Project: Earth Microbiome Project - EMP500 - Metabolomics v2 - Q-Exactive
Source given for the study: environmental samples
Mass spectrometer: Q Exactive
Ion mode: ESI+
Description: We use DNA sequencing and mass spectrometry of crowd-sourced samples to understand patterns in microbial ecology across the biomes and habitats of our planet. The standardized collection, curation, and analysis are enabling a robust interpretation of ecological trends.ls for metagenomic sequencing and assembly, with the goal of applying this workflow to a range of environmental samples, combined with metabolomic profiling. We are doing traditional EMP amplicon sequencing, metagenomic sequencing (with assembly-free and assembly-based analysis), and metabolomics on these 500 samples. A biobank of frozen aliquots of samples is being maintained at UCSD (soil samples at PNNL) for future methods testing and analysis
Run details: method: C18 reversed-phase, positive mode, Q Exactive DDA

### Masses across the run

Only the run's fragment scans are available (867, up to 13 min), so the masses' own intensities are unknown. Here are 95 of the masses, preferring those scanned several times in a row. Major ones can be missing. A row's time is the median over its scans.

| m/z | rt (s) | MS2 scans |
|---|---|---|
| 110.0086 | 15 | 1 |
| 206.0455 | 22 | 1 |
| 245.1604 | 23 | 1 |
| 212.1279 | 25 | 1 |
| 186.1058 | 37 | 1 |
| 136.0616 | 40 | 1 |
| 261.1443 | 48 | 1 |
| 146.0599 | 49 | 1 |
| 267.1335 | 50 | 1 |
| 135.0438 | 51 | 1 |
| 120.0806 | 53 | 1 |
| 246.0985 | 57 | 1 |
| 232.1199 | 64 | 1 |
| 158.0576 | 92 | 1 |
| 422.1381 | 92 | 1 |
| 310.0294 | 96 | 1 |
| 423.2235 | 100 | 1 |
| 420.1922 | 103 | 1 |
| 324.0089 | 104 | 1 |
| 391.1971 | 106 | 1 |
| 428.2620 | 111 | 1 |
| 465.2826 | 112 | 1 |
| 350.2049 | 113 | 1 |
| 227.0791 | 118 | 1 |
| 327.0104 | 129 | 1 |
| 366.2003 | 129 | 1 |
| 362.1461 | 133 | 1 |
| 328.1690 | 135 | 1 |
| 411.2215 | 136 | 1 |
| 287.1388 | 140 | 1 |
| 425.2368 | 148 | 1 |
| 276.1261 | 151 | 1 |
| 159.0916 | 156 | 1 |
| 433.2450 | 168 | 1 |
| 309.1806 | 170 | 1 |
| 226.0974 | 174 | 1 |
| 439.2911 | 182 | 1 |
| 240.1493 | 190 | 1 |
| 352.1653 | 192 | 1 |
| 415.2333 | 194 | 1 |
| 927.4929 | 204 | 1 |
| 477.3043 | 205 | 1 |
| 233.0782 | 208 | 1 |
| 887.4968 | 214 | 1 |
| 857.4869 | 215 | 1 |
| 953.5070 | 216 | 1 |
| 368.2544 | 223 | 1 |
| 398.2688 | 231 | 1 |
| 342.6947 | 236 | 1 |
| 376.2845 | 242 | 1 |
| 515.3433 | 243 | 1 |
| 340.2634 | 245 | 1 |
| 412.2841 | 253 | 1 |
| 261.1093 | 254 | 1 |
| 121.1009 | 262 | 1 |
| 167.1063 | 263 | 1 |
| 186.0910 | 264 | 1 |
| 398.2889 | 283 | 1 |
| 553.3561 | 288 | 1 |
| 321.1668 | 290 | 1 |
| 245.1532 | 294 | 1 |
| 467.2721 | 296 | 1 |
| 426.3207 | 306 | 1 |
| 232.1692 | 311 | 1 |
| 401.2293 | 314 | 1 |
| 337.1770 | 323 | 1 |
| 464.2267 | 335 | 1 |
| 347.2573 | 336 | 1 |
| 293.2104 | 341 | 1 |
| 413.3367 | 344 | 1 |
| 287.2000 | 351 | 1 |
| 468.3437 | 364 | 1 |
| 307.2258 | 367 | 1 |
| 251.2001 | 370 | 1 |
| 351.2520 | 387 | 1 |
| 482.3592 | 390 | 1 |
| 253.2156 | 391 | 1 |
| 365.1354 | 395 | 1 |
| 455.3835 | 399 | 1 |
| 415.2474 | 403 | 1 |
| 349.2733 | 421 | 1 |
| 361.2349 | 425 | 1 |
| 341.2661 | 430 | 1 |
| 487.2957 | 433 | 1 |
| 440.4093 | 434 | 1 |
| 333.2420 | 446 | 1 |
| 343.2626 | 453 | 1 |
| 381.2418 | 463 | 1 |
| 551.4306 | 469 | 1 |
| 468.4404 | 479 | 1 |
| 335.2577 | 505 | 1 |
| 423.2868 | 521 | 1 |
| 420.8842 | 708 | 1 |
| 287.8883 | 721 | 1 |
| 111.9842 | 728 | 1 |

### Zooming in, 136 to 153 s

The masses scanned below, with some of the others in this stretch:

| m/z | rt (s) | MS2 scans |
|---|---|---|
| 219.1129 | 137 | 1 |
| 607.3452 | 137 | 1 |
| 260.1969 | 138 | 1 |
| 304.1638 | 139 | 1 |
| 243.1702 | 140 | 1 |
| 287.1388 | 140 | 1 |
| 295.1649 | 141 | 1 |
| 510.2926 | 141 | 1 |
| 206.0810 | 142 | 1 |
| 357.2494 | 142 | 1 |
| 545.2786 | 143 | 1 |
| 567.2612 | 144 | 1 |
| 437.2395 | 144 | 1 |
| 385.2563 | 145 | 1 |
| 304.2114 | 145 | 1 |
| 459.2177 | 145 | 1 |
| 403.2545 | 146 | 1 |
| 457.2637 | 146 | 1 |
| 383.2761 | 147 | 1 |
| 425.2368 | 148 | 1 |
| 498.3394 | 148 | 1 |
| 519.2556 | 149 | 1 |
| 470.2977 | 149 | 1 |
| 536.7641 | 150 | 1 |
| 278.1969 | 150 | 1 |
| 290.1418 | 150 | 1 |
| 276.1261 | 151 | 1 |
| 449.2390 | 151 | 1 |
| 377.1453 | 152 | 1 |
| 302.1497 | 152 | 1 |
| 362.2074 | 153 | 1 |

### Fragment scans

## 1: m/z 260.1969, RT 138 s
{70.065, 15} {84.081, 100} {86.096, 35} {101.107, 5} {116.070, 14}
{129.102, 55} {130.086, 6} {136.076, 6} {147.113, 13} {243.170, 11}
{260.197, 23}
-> H-Lys-Leu-OH, CC(C)CC(NC(=O)C(N)CCCCN)C(=O)O or a close isomer (C12H25N3O3, [M+H]+). Likely class: Carboxylic acids and derivatives.
Fragment ions: 70.065: C4H8N+ (C8H18N2O3 lost); 84.081: C5H10N+ (C7H16N2O3 lost); 86.096: C5H12N+ (C7H14N2O3 lost); 101.107: C5H13N2+ (C7H13NO3 lost); 116.070: C5H10NO2+ (C7H16N2O lost); 129.102: C6H13N2O+ (C6H13NO2 lost); 130.086: C6H12NO2+ (C6H14N2O lost); 136.076: C8H10NO+; 147.113: C6H15N2O2+ (C6H11NO lost); 243.170: C12H23N2O3+ (NH3 lost); 260.197: C12H26N3O3+ (precursor)
Possible structures for C12H25N3O3 [M+H]+ (probability): 0.42 H-Lys-Leu-OH, CC(C)CC(NC(=O)C(N)CCCCN)C(=O)O; 0.04 Lysyl-Isoleucine, CCC(C)C(NC(=O)C(N)CCCCN)C(=O)O; 0.54 other

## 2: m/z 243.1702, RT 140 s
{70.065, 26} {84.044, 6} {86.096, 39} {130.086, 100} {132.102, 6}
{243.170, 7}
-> Appears at about the same time as scan 1, and together they fit one molecule, C12H25N3O3, as [M+H]+ there and [M+H-NH3]+ here. The ion is then C12H23N2O3+.
Fragment ions: 70.065: C4H8N+ (C8H15NO3 lost); 84.044: C4H6NO+ (C8H17NO2 lost); 86.096: C5H12N+ (C7H11NO3 lost); 130.086: C6H12NO2+ (C6H11NO lost); 132.102: C6H14NO2+ (C6H9NO lost); 243.170: C12H23N2O3+ (precursor)

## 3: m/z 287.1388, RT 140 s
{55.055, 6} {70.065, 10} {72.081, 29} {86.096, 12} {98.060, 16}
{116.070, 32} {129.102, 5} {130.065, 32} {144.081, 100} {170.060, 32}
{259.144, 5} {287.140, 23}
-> Composition C16H19N2O3+; not identified further. Likely class: Carboxylic acids and derivatives.
Fragment ions: 55.055: C4H7+; 70.065: C4H8N+; 72.081: C4H10N+; 86.096: C5H12N+; 98.060: C5H8NO+ (C11H11NO2 lost); 116.070: C5H10NO2+ (C11H9NO lost); 129.102: C6H13N2O+ (C10H6O2 lost); 130.065: C9H8N+ (C7H11NO3 lost); 144.081: C10H10N+ (C6H9NO3 lost); 170.060: C11H8NO+ (C5H11NO2 lost); 259.144: C15H19N2O2+ (CO lost); 287.140: C16H19N2O3+ (precursor)

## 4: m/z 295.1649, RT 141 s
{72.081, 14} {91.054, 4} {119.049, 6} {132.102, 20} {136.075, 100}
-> Likely formula C15H22N2O4 ([M+H]+, ion C15H23N2O4+). Likely class: Carboxylic acids and derivatives.
Fragment ions: 72.081: C4H10N+; 91.054: C7H7+; 119.049: C8H7O+ (C7H16N2O3 lost); 132.102: C6H14NO2+ (C9H9NO2 lost); 136.075: C8H10NO+ (C7H13NO3 lost)

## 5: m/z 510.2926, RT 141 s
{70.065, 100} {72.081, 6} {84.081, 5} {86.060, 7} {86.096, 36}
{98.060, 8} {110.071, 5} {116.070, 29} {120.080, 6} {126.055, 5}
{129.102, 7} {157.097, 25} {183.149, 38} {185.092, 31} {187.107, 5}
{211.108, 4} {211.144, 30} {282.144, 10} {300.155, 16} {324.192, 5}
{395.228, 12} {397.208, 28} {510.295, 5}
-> Tentative formulas, best first: C24H40N5O7+ 0.10. Small ions: 157.097 C7H13N2O2+, 129.102 C6H13N2O+, 120.080 C8H10N+, 116.070 C5H10NO2+, 98.060 C5H8NO+, 86.096 C5H12N+, 86.060 C4H8NO+, 72.081 C4H10N+, 70.065 C4H8N+.

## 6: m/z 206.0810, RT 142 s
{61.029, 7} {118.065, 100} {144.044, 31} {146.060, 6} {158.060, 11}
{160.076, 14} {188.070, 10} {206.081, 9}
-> [M+H]+ of C11H11NO3; best candidate, uncertain: 1-(3-indolyl)-2R,3-dihydroxypropan-1-one, O=C(c1c[nH]c2ccccc12)C(O)CO. Likely class: Indoles and derivatives.
Fragment ions: 61.029: C2H5O2+ (C9H7NO lost); 118.065: C8H8N+ (C3H4O3 lost); 144.044: C9H6NO+ (C2H6O2 lost); 146.060: C9H8NO+ (C2H4O2 lost); 158.060: C10H8NO+ (CH4O2 lost); 160.076: C10H10NO+ (CH2O2 lost); 188.070: C11H10NO2+ (H2O lost); 206.081: C11H12NO3+ (precursor)
Possible structures for C11H11NO3 [M+H]+ (probability): 0.70 1-(3-indolyl)-2R,3-dihydroxypropan-1-one, O=C(c1c[nH]c2ccccc12)C(O)CO; 0.30 other

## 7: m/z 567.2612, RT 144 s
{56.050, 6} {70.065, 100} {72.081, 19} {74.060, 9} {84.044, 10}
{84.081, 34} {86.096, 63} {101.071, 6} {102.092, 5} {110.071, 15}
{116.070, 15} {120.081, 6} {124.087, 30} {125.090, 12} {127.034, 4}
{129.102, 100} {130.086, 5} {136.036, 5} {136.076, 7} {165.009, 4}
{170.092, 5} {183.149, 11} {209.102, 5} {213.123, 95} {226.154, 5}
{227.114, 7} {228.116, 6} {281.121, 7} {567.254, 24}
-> Tentative formulas, best first: C21H39N6O12+ 0.10. Small ions: 170.092 C7H12N3O2+, 136.076 C8H10NO+, 129.102 C6H13N2O+, 124.087 C6H10N3+, 120.081 C8H10N+, 116.070 C5H10NO2+, 110.071 C5H8N3+, 101.071 C4H9N2O+, 86.096 C5H12N+, 84.081 C5H10N+, 84.044 C4H6NO+, 74.060 C3H8NO+, 72.081 C4H10N+, 70.065 C4H8N+, 56.050 C3H6N+.

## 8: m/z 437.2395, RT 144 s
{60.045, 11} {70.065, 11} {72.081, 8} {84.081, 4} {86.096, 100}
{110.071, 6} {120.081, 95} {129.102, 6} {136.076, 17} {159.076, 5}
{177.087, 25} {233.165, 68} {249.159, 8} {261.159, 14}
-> Likely formula C21H32N4O6 ([M+H]+, ion C21H33N4O6+). Likely class: Polypeptides.
Fragment ions: 60.045: C2H6NO+; 70.065: C4H8N+; 72.081: C4H10N+; 84.081: C5H10N+; 86.096: C5H12N+; 110.071: C5H8N3+; 120.081: C8H10N+; 129.102: C6H13N2O+; 136.076: C8H10NO+; 159.076: C6H11N2O3+; 177.087: C6H13N2O4+; 233.165: C14H21N2O+; 249.159: C14H21N2O2+ (C7H12N2O4 lost); 261.159: C15H21N2O2+ (C6H12N2O4 lost)
Possible structures for C21H32N4O6 [M+H]+ (probability): 0.13 CC(C)CC(NC(=O)C(N)Cc1ccccc1)C(=O)NC(C)C(=O)NC(CO)C(=O)O (in silico); 0.04 CCC(C)C(NC(=O)C(N)Cc1ccccc1)C(=O)NC(C)C(=O)NC(CO)C(=O)O (in silico); 0.83 other

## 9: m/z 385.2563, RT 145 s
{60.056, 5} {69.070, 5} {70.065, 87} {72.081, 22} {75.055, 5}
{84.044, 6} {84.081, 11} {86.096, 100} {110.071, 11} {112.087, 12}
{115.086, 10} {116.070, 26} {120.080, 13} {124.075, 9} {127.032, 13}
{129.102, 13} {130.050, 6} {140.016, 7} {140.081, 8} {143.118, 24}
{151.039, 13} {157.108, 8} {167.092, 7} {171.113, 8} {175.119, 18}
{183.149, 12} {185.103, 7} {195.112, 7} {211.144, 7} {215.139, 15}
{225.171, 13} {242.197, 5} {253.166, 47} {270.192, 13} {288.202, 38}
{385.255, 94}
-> Likely formula C17H32N6O4 ([M+H]+, ion C17H33N6O4+).
Fragment ions: 69.070: C5H9+; 70.065: C4H8N+; 72.081: C4H10N+; 75.055: C2H7N2O+; 84.044: C4H6NO+; 84.081: C5H10N+; 86.096: C5H12N+; 110.071: C5H8N3+; 112.087: C5H10N3+; 115.086: C5H11N2O+; 116.070: C5H10NO2+; 120.080: C8H10N+; 124.075: C7H10NO+; 129.102: C6H13N2O+; 130.050: C5H8NO3+; 140.081: C6H10N3O+; 143.118: C7H15N2O+; 151.039: C8H7O3+; 157.108: C6H13N4O+; 167.092: C7H11N4O+; 171.113: C8H15N2O2+; 175.119: C6H15N4O2+; 183.149: C10H19N2O+; 185.103: C7H13N4O2+; 195.112: C10H15N2O2+ (C7H18N4O2 lost); 211.144: C11H19N2O2+ (C6H14N4O2 lost); 215.139: C10H19N2O3+ (C7H14N4O lost); 225.171: C11H21N4O+ (C6H12N2O3 lost); 242.197: C11H24N5O+ (C6H9NO3 lost); 253.166: C12H21N4O2+ (C5H12N2O2 lost); 270.192: C12H24N5O2+ (C5H9NO2 lost); 288.202: C12H26N5O3+ (C5H7NO lost); 385.255: C17H33N6O4+ (precursor)

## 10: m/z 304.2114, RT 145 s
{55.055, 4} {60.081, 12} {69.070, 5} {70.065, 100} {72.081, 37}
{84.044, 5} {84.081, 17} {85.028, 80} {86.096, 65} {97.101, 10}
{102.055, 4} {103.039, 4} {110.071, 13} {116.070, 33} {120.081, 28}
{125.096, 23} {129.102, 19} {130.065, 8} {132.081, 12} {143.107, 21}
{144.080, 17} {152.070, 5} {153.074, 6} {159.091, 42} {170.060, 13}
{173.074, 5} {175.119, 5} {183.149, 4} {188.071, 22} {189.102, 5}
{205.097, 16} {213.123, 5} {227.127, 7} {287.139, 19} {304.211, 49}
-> Level 3: CAR 8:0;O | C15H29NO5 | [M+H]+. Only the carbons, unsaturation and extra oxygens of the chain are known.
Fragment ions: 55.055: C4H7+; 60.081: C3H10N+; 69.070: C5H9+; 70.065: C4H8N+; 72.081: C4H10N+; 84.044: C4H6NO+; 84.081: C5H10N+; 85.028: C4H5O2+; 86.096: C5H12N+; 97.101: C7H13+; 102.055: C4H8NO2+; 103.039: C4H7O3+; 116.070: C5H10NO2+ (C10H20O3 lost); 120.081: C8H10N+; 125.096: C8H13O+ (C7H17NO4 lost); 130.065: C9H8N+; 132.081: C9H10N+; 143.107: C8H15O2+ (C7H15NO3 lost); 144.080: C10H10N+; 152.070: C8H10NO2+; 227.127: C12H19O4+; 304.211: C15H30NO5+ (precursor)

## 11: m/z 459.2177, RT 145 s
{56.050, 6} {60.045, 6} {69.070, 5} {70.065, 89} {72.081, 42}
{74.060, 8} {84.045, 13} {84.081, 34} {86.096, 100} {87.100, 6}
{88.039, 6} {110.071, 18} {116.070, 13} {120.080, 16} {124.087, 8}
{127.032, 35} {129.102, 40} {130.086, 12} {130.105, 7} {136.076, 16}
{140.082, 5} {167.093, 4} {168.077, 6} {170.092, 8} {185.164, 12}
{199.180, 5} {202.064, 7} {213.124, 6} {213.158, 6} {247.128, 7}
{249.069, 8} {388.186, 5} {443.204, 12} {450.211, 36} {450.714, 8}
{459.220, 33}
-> Small ions: 170.092 C7H12N3O2+, 168.077 C7H10N3O2+, 140.082 C6H10N3O+, 136.076 C8H10NO+, 130.086 C6H12NO2+, 129.102 C6H13N2O+, 124.087 C6H10N3+, 120.080 C8H10N+, 116.070 C5H10NO2+, 110.071 C5H8N3+, 88.039 C3H6NO2+, 86.096 C5H12N+, 84.081 C5H10N+, 84.045 C4H6NO+, 74.060 C3H8NO+, 72.081 C4H10N+, 70.065 C4H8N+, 60.045 C2H6NO+, 56.050 C3H6N+.

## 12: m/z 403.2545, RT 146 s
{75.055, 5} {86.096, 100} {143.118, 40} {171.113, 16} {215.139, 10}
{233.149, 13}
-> Likely formula C18H34N4O6 ([M+H]+, ion C18H35N4O6+). Likely class: Polypeptides.
Fragment ions: 75.055: C2H7N2O+; 86.096: C5H12N+; 143.118: C7H15N2O+; 171.113: C8H15N2O2+; 215.139: C10H19N2O3+ (C8H16N2O3 lost); 233.149: C10H21N2O4+ (C8H14N2O2 lost)

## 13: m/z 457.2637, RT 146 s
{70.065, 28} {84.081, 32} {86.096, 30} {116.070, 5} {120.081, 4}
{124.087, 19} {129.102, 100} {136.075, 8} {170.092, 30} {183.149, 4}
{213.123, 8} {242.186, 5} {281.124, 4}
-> Likely formula C21H36N4O7 ([M+H]+, ion C21H37N4O7+). This scan alone may not settle the call.
Fragment ions: 70.065: C4H8N+; 84.081: C5H10N+; 86.096: C5H12N+; 116.070: C5H10NO2+; 120.081: C8H10N+; 124.087: C6H10N3+; 129.102: C6H13N2O+; 136.075: C8H10NO+; 170.092: C7H12N3O2+; 183.149: C10H19N2O+; 213.123: C10H17N2O3+; 242.186: C12H24N3O2+; 281.124: C12H17N4O4+ (C9H20O3 lost)
Possible structures for C21H36N4O7 [M+H]+ (probability): 0.07 CC(C)CC(NC(=O)C1CCCN1)C(=O)NC(CCC(=O)O)C(=O)NC(C(=O)O)C(C)C (in silico); 0.04 CCC(C)C(NC(=O)C1CCCN1)C(=O)NC(CCC(=O)O)C(=O)NC(C(=O)O)C(C)C (in silico); 0.89 other

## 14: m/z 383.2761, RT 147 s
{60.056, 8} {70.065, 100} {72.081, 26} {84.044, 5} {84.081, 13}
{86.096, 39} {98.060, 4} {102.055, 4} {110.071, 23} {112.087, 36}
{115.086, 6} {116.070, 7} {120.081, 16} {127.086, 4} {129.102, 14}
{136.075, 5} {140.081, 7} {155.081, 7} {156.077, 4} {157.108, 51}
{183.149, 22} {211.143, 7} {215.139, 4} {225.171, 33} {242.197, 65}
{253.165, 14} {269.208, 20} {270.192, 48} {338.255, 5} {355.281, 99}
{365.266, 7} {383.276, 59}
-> Ion formula probably C18H35N6O3+. Another ion of the same compound would help confirm this.
Fragment ions: 70.065: C4H8N+; 72.081: C4H10N+; 84.044: C4H6NO+; 84.081: C5H10N+; 86.096: C5H12N+; 98.060: C5H8NO+; 102.055: C4H8NO2+; 110.071: C5H8N3+; 112.087: C5H10N3+; 115.086: C5H11N2O+; 116.070: C5H10NO2+; 120.081: C8H10N+; 127.086: C6H11N2O+; 129.102: C6H13N2O+; 136.075: C8H10NO+; 140.081: C6H10N3O+; 155.081: C7H11N2O2+; 156.077: C6H10N3O2+; 157.108: C6H13N4O+; 183.149: C10H19N2O+; 211.143: C11H19N2O2+ (C7H16N4O lost); 215.139: C10H19N2O3+ (C8H16N4 lost); 225.171: C11H21N4O+ (C7H14N2O2 lost); 242.197: C11H24N5O+ (C7H11NO2 lost); 253.165: C12H21N4O2+ (C6H14N2O lost); 269.208: C12H25N6O+ (C6H10O2 lost); 270.192: C12H24N5O2+ (C6H11NO lost); 338.255: C17H32N5O2+ (CH3NO lost); 355.281: C17H35N6O2+ (CO lost); 365.266: C18H33N6O2+ (H2O lost); 383.276: C18H35N6O3+ (precursor)

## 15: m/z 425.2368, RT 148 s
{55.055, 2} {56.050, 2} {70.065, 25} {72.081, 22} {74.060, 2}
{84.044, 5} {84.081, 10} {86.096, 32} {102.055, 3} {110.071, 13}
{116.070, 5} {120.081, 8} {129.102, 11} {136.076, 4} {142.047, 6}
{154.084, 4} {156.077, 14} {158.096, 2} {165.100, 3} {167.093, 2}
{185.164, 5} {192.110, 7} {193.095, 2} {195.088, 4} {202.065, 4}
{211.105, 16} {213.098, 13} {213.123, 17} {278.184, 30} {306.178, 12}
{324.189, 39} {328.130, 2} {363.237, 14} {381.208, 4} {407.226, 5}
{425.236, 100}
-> Appears at about the same time as scan 12, and the two masses fit one molecule, C18H34N4O6, as [M+H]+ there and [M+Na]+ here. The ion is then C18H34N4NaO6+.
Fragment ions: 55.055: C4H7+; 56.050: C3H6N+; 70.065: C4H8N+; 72.081: C4H10N+; 74.060: C3H8NO+; 84.044: C4H6NO+; 84.081: C5H10N+; 86.096: C5H12N+; 102.055: C4H8NO2+; 110.071: C5H8N3+; 116.070: C5H10NO2+; 120.081: C8H10N+; 129.102: C6H13N2O+; 136.076: C8H10NO+; 142.047: C4H9NNaO3+; 154.084: C6H13NNaO2+; 156.077: C6H10N3O2+; 158.096: C11H12N+; 165.100: C7H14N2NaO+; 167.093: C7H11N4O+; 185.164: C10H21N2O+; 192.110: C8H15N3NaO+; 193.095: C8H14N2NaO2+; 195.088: C8H11N4O2+; 202.065: C15H8N+; 211.105: C8H16N2NaO3+; 213.098: C8H13N4O3+; 213.123: C10H17N2O3+; 278.184: C13H25N3NaO2+ (C5H9NO4 lost); 306.178: C14H25N3NaO3+ (C4H9NO3 lost); 324.189: C14H27N3NaO4+ (C4H7NO2 lost); 363.237: C17H32N4NaO3+ (CH2O3 lost); 407.226: C18H32N4NaO5+ (H2O lost); 425.236: C18H34N4NaO6+ (precursor)

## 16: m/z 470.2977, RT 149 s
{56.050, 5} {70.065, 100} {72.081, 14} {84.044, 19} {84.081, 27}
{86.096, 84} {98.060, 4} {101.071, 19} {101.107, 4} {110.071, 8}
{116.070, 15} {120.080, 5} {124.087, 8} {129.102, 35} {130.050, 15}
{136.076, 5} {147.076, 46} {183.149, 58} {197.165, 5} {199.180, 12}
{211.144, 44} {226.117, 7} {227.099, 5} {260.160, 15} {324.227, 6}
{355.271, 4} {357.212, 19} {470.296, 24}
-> Likely formula C22H39N5O6 ([M+H]+, ion C22H40N5O6+). Likely class: Polypeptides.
Fragment ions: 56.050: C3H6N+; 70.065: C4H8N+; 72.081: C4H10N+; 84.044: C4H6NO+; 84.081: C5H10N+; 86.096: C5H12N+; 98.060: C5H8NO+; 101.071: C4H9N2O+; 101.107: C5H13N2+; 110.071: C5H8N3+; 116.070: C5H10NO2+; 120.080: C8H10N+; 124.087: C6H10N3+; 129.102: C6H13N2O+; 130.050: C5H8NO3+; 136.076: C8H10NO+; 147.076: C5H11N2O3+; 183.149: C10H19N2O+; 197.165: C11H21N2O+; 199.180: C11H23N2O+; 211.144: C11H19N2O2+; 226.117: C10H16N3O3+; 260.160: C11H22N3O4+; 324.227: C17H30N3O3+ (C5H10N2O3 lost); 357.212: C16H29N4O5+ (C6H11NO lost); 470.296: C22H40N5O6+ (precursor)

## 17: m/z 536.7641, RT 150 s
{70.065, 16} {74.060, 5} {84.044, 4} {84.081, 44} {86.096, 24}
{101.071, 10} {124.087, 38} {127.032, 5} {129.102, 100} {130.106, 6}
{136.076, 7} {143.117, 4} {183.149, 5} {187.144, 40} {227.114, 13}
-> Small ions: 136.076 C8H10NO+, 129.102 C6H13N2O+, 124.087 C6H10N3+, 101.071 C4H9N2O+, 86.096 C5H12N+, 84.081 C5H10N+, 74.060 C3H8NO+, 70.065 C4H8N+.

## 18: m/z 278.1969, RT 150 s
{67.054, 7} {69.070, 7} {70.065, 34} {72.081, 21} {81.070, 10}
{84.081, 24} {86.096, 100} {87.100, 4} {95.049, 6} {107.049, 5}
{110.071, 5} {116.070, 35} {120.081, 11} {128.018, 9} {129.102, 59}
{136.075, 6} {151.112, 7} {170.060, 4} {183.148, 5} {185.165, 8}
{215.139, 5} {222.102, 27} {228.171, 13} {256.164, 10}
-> Small ions: 129.102 C6H13N2O+, 116.070 C5H10NO2+, 86.096 C5H12N+, 84.081 C5H10N+, 72.081 C4H10N+, 70.065 C4H8N+, 69.070 C5H9+, 67.054 C5H7+.

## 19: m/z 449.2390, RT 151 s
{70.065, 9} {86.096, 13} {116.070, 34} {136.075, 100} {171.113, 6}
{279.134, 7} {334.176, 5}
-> Likely formula C22H32N4O6 ([M+H]+, ion C22H33N4O6+).
Fragment ions: 70.065: C4H8N+; 86.096: C5H12N+; 116.070: C5H10NO2+; 136.075: C8H10NO+; 171.113: C8H15N2O2+; 279.134: C14H19N2O4+ (C8H14N2O2 lost); 334.176: C17H24N3O4+ (C5H9NO2 lost)

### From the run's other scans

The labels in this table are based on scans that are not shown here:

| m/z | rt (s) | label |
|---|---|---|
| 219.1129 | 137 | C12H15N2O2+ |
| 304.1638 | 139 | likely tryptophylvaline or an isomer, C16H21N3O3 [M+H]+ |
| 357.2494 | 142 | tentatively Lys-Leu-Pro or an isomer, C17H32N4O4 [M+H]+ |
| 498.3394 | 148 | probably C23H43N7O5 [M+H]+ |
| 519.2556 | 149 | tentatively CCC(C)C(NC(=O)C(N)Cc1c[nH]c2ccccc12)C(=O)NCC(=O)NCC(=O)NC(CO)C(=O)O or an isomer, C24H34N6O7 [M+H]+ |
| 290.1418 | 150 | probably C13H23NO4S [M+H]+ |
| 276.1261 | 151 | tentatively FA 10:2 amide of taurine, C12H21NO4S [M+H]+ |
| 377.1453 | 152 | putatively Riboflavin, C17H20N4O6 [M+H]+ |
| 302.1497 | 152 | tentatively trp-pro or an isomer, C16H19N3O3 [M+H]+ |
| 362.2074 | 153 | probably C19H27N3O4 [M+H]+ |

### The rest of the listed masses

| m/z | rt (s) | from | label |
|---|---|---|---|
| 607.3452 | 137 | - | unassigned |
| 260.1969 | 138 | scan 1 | H-Lys-Leu-OH or an isomer, C12H25N3O3 [M+H]+ |
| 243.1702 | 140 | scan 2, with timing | probably [M+H-NH3]+ of the molecule that gives 260.1969 (H-Lys-Leu-OH or an isomer) |
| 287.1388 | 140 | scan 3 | C16H19N2O3+ |
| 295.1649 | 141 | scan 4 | probably C15H22N2O4 [M+H]+ |
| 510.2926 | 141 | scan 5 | unassigned |
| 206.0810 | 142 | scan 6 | tentatively 1-(3-indolyl)-2R,3-dihydroxypropan-1-one, C11H11NO3 [M+H]+ |
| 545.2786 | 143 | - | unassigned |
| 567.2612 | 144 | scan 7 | unassigned |
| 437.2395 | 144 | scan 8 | probably C21H32N4O6 [M+H]+ |
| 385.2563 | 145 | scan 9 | probably C17H32N6O4 [M+H]+ |
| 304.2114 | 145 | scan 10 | CAR 8:0;O, C15H29NO5 [M+H]+ |
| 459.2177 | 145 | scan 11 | unassigned |
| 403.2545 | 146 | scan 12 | probably C18H34N4O6 [M+H]+ |
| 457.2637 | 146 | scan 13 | probably C21H36N4O7 [M+H]+ |
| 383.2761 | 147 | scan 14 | tentatively C18H35N6O3+ |
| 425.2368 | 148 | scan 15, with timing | probably [M+Na]+ of the molecule that gives 403.2545 (C18H34N4O6) |
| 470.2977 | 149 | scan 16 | probably C22H39N5O6 [M+H]+ |
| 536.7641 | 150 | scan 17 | unassigned |
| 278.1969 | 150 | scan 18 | unassigned |
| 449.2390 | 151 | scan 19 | probably C22H32N4O6 [M+H]+ |

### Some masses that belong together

- At 138 s, 2 masses probably come from one molecule, H-Lys-Leu-OH or an isomer (C12H25N3O3): 260.1969 [M+H]+ and 243.1702 [M+H-NH3]+.
- At 146 s, 2 masses probably come from one molecule, C18H34N4O6: 403.2545 [M+H]+ and 425.2368 [M+Na]+.